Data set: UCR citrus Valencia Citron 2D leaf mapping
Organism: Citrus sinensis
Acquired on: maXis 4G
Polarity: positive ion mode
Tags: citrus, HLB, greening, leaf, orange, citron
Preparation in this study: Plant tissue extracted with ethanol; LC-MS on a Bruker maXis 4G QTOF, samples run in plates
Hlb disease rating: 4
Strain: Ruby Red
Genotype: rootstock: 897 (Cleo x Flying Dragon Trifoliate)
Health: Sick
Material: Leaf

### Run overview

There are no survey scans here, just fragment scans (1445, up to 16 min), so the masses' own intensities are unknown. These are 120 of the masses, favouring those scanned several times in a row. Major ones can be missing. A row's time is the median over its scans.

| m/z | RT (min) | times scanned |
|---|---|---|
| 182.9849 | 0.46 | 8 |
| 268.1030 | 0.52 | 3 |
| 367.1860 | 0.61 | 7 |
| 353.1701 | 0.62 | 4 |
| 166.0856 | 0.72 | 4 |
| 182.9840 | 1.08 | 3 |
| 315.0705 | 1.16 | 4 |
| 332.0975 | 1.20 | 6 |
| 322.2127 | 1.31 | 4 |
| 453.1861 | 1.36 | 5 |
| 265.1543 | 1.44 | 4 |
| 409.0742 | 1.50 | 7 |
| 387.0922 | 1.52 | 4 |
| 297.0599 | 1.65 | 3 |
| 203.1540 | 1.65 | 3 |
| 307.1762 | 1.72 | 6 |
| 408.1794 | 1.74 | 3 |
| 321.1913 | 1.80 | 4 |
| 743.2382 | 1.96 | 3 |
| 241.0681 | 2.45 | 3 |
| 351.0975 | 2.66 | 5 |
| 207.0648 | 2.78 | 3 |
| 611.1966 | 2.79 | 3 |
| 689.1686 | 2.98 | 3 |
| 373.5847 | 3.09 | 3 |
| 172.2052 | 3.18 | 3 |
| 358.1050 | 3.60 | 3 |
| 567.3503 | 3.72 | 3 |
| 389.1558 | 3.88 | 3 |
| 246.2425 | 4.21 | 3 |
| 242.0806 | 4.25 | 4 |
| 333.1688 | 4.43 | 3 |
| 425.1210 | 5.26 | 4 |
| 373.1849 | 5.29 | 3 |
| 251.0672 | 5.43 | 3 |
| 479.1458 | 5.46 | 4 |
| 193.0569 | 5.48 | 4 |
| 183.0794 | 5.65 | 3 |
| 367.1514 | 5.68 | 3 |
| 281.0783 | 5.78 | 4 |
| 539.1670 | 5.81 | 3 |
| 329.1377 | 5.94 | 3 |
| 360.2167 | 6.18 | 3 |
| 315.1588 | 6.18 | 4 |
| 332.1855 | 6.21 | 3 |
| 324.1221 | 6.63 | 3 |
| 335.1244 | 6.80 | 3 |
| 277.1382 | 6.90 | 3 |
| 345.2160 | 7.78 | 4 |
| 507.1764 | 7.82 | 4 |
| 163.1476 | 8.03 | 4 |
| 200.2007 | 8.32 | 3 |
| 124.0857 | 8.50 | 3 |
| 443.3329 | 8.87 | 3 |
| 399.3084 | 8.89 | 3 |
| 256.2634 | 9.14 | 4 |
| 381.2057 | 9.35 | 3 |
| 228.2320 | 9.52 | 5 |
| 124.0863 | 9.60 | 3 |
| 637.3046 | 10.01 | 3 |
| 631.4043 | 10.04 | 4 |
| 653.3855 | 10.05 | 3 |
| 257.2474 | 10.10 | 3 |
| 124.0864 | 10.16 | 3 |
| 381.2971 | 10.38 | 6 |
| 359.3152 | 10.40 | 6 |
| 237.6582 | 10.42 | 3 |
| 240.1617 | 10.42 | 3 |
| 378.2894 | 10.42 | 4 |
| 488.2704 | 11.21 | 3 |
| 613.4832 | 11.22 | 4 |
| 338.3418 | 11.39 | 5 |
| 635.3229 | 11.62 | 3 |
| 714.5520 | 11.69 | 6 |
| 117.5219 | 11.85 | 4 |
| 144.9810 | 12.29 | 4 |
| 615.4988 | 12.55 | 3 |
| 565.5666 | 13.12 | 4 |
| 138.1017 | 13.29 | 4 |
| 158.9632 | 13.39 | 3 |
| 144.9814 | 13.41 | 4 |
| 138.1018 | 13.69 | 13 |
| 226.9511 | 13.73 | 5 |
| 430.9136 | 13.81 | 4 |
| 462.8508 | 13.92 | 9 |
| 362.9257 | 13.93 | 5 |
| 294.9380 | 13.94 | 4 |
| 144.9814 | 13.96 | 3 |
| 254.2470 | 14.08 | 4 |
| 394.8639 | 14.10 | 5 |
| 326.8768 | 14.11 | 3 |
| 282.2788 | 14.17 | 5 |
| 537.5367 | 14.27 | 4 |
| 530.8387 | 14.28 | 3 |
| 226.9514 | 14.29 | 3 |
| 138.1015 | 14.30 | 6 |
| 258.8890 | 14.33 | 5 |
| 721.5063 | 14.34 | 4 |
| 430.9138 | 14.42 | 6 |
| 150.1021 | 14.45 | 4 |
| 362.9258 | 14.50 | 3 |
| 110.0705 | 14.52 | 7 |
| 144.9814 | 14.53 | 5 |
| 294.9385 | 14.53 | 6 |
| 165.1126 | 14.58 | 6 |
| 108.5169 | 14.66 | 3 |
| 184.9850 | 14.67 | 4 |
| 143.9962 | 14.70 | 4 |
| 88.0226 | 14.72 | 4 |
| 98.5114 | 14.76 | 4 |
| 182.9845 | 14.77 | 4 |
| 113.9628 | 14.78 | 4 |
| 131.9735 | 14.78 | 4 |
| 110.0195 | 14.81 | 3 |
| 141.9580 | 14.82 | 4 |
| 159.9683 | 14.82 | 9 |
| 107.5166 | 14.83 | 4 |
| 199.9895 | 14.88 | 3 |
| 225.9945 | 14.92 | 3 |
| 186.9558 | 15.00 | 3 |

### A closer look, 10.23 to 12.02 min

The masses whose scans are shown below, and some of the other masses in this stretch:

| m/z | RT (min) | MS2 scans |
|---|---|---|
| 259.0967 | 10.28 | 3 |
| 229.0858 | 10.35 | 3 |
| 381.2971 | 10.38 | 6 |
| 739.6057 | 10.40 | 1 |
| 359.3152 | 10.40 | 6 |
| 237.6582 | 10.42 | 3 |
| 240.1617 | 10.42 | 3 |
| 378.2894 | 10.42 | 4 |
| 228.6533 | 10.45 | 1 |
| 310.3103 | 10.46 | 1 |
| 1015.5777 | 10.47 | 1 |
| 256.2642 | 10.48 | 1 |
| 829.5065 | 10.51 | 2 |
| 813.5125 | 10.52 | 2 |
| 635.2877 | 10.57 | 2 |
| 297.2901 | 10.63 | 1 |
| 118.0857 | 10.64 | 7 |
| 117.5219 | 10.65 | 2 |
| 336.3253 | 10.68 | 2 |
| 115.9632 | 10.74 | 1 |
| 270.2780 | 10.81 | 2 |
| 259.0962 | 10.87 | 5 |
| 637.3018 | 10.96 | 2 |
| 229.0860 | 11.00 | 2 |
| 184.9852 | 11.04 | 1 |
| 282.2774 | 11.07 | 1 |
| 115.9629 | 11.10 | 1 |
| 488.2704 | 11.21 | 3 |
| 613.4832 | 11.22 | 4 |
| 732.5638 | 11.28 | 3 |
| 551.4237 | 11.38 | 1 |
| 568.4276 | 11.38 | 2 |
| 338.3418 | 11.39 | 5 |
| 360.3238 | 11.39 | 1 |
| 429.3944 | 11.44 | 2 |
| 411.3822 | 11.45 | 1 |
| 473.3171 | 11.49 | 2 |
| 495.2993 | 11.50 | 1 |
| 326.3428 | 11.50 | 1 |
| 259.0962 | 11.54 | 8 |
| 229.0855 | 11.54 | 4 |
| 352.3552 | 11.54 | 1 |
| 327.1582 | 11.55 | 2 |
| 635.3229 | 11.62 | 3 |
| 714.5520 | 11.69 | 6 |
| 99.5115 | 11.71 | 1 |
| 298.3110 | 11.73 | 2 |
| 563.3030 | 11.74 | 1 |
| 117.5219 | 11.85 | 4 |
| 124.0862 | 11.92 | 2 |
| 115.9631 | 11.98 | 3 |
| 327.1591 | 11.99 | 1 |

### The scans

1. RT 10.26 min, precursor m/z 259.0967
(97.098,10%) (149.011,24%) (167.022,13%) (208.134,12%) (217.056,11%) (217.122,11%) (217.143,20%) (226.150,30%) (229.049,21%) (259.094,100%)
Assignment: Composition C15H15O4+; not identified further. A better scan would help confirm this. Much of the strong signal is not assigned to this ion.

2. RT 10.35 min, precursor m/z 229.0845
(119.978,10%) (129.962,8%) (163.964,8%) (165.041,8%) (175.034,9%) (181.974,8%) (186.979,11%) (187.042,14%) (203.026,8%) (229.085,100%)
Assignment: Composition C14H13O3+; not identified further. A better scan would help confirm this.

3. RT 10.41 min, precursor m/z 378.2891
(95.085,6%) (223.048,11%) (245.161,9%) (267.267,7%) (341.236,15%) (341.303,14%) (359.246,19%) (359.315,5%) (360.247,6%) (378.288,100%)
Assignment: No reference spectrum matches. No confident formula.

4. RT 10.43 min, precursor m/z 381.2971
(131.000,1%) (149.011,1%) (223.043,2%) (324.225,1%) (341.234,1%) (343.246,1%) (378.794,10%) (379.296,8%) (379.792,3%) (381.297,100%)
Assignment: Composition C21H42NaO4+; not identified further. This ion alone may not settle the call.

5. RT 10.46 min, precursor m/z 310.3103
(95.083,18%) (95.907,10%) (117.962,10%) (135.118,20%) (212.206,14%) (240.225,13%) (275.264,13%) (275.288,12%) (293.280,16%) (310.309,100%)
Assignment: Best ion formula, uncertain: C20H40NO+.

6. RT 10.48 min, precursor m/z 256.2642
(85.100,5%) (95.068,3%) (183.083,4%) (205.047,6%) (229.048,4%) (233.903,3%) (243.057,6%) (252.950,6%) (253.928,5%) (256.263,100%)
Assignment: Best ion formula, uncertain: C16H34NO+. A better scan would help confirm this.

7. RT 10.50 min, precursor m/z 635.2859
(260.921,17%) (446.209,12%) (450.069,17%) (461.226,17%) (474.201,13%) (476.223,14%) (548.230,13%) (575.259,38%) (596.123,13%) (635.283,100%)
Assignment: Best ion formula, uncertain: C34H44NaO10+. A better scan would help confirm this.

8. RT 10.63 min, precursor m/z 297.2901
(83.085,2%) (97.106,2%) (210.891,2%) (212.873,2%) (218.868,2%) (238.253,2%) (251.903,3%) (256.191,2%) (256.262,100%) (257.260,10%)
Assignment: Best ion formula, uncertain: C18H37N2O+.
Assigned peaks:
- 256.262 C16H34NO+ (C2H3N lost)
- 257.260 C15H33N2O+ (C3H4 lost)

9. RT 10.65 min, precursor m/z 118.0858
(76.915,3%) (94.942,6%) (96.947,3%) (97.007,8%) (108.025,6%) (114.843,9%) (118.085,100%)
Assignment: Best ion formula, uncertain: C5H12NO2+.

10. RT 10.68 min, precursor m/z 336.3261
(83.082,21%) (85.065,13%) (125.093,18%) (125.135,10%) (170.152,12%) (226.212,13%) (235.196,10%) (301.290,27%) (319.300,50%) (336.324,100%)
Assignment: Best ion formula, uncertain: C22H42NO+.

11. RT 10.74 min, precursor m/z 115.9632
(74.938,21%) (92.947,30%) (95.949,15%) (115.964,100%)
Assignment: Likely inorganic or metal-containing ion. A better scan would help confirm this.

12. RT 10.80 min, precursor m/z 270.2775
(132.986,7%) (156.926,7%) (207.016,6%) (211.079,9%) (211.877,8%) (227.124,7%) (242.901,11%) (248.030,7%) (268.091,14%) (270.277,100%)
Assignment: Best ion formula, uncertain: C17H36NO+. A better scan would help confirm this.

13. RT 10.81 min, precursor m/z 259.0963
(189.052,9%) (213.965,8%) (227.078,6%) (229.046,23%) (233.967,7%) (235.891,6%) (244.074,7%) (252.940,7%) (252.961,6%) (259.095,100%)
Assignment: Best ion formula, uncertain: C15H15O4+.

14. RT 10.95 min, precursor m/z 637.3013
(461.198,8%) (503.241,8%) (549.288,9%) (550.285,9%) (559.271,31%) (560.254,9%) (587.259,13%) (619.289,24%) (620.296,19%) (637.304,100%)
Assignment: Best ion formula, uncertain: C37H41N4O6+. A better scan would help confirm this.
Assigned peaks:
- 549.288 C34H37N4O3+ (C3H4O3 lost)
- 559.271 C35H35N4O3+ (C2H6O3 lost)
- 560.254 C35H34N3O4+ (C2H7NO2 lost)
- 587.259 C36H35N4O4+
- 619.289 C37H39N4O5+ (H2O lost)
- 637.304 C37H41N4O6+ (precursor)
Candidates for C37H40N4O6 [M+H]+, with the chance of each:
- C=CC12C=C(C)C(O)(C=C3N=C(C=C4N=C(C=c5cc(C)c([nH]5)=C1)C(C)=C4C(=CCC=O)CC(=O)OC)C(CCC(=O)OC)=C3C)N2: 0.07
- C=CC12C=C(C=CCC=O)C(O)(C=C3N=C(C=C4N=C(C=c5cc(C)c([nH]5)=C1)C(C)=C4CCC(=O)OC)C(CCC(=O)OC)=C3C)N2: 0.05
- other: 0.88

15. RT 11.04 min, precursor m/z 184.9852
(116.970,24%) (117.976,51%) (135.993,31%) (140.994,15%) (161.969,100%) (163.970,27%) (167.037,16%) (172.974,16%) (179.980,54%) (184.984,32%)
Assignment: Likely inorganic or metal-containing ion. A better scan would help confirm this.

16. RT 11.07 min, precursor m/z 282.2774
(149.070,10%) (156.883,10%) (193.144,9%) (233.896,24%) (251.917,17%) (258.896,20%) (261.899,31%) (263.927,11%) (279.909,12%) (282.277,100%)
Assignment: Best ion formula, uncertain: C18H36NO+. A better scan would help confirm this. Much of the strong signal is not assigned to this ion.

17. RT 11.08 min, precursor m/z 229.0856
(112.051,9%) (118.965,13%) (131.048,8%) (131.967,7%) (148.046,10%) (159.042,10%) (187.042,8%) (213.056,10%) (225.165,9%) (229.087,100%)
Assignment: Best ion formula, uncertain: C14H13O3+.

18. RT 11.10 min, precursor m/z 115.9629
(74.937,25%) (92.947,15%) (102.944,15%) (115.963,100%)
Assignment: Likely inorganic or metal-containing ion. A better scan would help confirm this.

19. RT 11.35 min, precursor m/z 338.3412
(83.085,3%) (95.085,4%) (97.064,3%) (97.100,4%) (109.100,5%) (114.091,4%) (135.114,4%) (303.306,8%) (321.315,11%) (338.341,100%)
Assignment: Ion C22H44NO+, likely [M+H]+ of C22H43NO; structure open. Likely class: Fatty Acyls.
Assigned peaks:
- 83.085 C6H11+
- 95.085 C7H11+
- 97.064 C6H9O+
- 97.100 C7H13+
- 109.100 C8H13+
- 114.091 C6H12NO+
- 303.306 C22H39+ (H2O + NH3 lost)
- 321.315 C22H41O+ (NH3 lost)
- 338.341 C22H44NO+ (precursor)

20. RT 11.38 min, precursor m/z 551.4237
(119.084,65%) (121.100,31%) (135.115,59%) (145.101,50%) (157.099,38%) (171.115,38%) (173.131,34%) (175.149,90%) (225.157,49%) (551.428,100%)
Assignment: Ion C40H55O+, likely [M+H]+ of C40H54O; structure open. Likely class: Prenol lipids.
Assigned peaks:
- 119.084 C9H11+
- 121.100 C9H13+
- 145.101 C11H13+
- 173.131 C13H17+
- 175.149 C13H19+
- 551.428 C40H55O+ (precursor)
Candidates for C40H54O [M+H]+, with the chance of each:
- CC(C=CC1=C(C)CCCC1(C)C)=CC=CC(C)=CC1=C(C=C(C)C=CC=C(C)C=CC2=C(C)CCCC2(C)C)O1: 0.08
- CC(C)=CCCC(C)=CC=CC(C)=CC=CC(C)=CC=CC=C(C=O)C=CC=C(C)C=CC1=C(C)CCCC1(C)C: 0.04
- CC(C=CC1=C(C)CCCC1(C)C)=CC=CC1=CC=C(C=O)C(C)(C=CC=C(C)C=CC2=C(C)CCCC2(C)C)C1: 0.04
- other: 0.84

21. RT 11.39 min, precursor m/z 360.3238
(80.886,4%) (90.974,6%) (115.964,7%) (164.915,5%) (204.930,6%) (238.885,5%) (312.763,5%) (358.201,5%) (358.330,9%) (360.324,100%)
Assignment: Elutes with scan 19, and together they fit one molecule, C22H43NO, as [M+H]+ there and [M+Na]+ here. The ion is then C22H43NNaO+.

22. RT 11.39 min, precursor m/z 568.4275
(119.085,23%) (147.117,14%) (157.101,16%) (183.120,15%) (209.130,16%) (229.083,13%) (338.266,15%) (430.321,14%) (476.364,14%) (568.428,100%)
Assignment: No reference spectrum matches. No confident formula. Small ions: 147.117 C11H15+.

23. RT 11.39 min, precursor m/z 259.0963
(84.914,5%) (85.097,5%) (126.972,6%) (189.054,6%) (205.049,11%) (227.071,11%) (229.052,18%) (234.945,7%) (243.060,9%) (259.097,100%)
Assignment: Best ion formula, uncertain: C15H15O4+.

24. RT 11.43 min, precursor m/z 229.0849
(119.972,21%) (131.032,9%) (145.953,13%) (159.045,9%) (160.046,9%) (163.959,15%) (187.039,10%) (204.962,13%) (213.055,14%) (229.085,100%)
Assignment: Composition C14H13O3+; not identified further. A better scan would help confirm this.

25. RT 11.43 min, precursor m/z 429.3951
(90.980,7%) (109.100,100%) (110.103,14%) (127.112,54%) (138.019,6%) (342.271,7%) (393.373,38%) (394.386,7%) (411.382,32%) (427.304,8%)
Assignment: Best ion formula, uncertain: C26H53O4+. A better scan would help confirm this.
Assigned peaks:
- 109.100 C8H13+
- 127.112 C8H15O+
- 393.373 C26H49O2+ (2 H2O lost)
- 411.382 C26H51O3+ (H2O lost)

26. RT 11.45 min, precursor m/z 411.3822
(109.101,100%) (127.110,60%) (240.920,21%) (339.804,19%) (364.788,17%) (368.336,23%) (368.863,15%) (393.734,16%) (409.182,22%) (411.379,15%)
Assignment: Best ion formula, uncertain: C26H51O3+. A better scan would help confirm this. Much of the strong signal is not assigned to this ion.

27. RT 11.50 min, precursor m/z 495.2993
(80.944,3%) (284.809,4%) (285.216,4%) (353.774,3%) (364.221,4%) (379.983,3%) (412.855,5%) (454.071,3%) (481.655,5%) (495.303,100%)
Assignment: Composition C29H45NaO3P+; not identified further. This ion alone may not settle the call.

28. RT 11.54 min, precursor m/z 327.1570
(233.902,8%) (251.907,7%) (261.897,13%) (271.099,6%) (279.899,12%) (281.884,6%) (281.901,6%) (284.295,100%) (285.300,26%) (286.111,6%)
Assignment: Best ion formula, uncertain: C20H23O4+. A better scan would help confirm this. Much of the strong signal is not assigned to this ion.

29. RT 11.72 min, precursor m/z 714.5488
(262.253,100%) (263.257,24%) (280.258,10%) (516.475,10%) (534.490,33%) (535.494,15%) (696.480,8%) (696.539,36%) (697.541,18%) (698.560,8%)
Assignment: A weak lead: HexCer 34:2;O3, C40H75NO9, [M+H]+.
Assigned peaks:
- 262.253 C18H32N+
- 516.475 C34H62NO2+
- 534.490 C34H64NO3+
- 696.539 C40H74NO8+ (H2O lost)

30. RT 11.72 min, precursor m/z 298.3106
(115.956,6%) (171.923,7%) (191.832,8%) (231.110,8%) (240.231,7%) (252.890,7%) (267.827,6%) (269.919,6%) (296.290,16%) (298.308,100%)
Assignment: Best ion formula, uncertain: C19H40NO+.

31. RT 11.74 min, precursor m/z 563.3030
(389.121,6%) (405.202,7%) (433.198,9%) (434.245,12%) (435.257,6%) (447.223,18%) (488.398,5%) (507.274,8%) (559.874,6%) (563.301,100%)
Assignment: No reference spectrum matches. No confident formula.

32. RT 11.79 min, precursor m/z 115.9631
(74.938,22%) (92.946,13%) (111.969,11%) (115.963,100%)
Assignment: Likely inorganic or metal-containing ion. A better scan would help confirm this.

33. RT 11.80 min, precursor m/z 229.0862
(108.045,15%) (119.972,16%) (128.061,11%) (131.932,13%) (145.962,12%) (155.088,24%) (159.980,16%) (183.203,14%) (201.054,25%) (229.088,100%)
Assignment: Composition C14H13O3+; not identified further. A better scan would help confirm this.

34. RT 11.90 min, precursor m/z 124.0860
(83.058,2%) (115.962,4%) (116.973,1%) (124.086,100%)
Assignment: Best ion formula, uncertain: C6H10N3+. A better scan would help confirm this.

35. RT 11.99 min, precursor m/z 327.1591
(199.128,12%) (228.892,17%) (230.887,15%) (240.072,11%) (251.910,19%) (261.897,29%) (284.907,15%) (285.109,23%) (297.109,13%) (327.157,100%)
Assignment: Best ion formula, uncertain: C20H23O4+. Much of the strong signal is not assigned to this ion.

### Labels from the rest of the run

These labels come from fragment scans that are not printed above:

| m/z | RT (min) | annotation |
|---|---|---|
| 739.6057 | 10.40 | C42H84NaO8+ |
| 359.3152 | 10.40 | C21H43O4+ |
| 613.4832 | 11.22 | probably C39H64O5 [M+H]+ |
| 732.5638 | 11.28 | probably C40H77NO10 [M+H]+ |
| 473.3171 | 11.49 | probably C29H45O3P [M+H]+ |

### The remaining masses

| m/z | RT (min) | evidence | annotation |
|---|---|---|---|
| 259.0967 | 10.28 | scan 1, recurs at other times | probably C15H15O4+ (the spectrum may be mixed) (perhaps background, or a peak's tail) |
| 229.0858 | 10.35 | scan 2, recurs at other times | probably C14H13O3+ (perhaps background, or a peak's tail) |
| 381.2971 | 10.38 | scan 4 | probably C21H42NaO4+ |
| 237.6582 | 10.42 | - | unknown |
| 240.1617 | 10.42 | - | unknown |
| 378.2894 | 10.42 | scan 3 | unknown |
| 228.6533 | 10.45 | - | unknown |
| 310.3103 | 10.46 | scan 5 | tentatively C20H40NO+ |
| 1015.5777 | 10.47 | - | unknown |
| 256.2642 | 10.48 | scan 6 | tentatively C16H34NO+ |
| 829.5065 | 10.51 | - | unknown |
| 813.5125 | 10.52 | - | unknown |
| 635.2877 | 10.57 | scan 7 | tentatively C34H44NaO10+ |
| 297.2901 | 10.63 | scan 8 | tentatively C18H37N2O+ |
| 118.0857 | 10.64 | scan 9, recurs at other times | tentatively C5H12NO2+ (perhaps background, or a peak's tail) |
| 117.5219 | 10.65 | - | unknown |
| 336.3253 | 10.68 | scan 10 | tentatively C22H42NO+ |
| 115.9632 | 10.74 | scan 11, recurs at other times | probably an inorganic or metal-containing ion (perhaps background, or a peak's tail) |
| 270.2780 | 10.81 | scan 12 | tentatively C17H36NO+ |
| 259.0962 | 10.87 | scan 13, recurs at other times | tentatively C15H15O4+ (perhaps background, or a peak's tail) |
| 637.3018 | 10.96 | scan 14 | tentatively C37H41N4O6+ |
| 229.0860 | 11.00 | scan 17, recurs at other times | tentatively C14H13O3+ (perhaps background, or a peak's tail) |
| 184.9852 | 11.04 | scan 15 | probably an inorganic or metal-containing ion |
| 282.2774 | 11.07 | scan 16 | tentatively C18H36NO+ (the spectrum may be mixed) |
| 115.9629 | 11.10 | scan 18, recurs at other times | probably an inorganic or metal-containing ion (perhaps background, or a peak's tail) |
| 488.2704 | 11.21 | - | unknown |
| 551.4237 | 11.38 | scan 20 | probably C40H54O [M+H]+ |
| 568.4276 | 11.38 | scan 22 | unknown |
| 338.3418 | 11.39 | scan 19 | probably C22H43NO [M+H]+ |
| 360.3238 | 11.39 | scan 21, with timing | probably [M+Na]+ of the molecule that gives 338.3418 (C22H43NO) |
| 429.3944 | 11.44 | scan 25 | tentatively C26H53O4+ |
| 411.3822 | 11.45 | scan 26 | tentatively C26H51O3+ (the spectrum may be mixed) |
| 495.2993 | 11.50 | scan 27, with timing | probably [M+Na]+ of the molecule that gives 473.3171 (C29H45O3P) |
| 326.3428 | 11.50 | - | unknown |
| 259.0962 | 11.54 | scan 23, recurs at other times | tentatively C15H15O4+ (perhaps background, or a peak's tail) |
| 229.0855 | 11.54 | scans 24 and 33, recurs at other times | probably C14H13O3+ (perhaps background, or a peak's tail) |
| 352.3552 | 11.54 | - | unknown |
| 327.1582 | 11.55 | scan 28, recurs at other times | tentatively C20H23O4+ (the spectrum may be mixed) (perhaps background, or a peak's tail) |
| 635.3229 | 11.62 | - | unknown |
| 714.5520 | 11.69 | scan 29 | tentatively HexCer 34:2;O3, C40H75NO9 [M+H]+ |
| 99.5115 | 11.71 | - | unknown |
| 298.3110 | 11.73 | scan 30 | tentatively C19H40NO+ |
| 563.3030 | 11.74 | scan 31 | unknown |
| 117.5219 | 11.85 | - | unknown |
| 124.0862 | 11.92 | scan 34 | tentatively C6H10N3+ |
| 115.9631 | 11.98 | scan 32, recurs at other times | probably an inorganic or metal-containing ion (perhaps background, or a peak's tail) |
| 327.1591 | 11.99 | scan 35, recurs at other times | tentatively C20H23O4+ (the spectrum may be mixed) (perhaps background, or a peak's tail) |

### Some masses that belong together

- At 11.39 min, 2 masses probably come from one molecule, C22H43NO: 338.3418 [M+H]+ and 360.3238 [M+Na]+.
- At 11.49 min, 2 masses probably come from one molecule, C29H45O3P: 473.3171 [M+H]+ and 495.2993 [M+Na]+.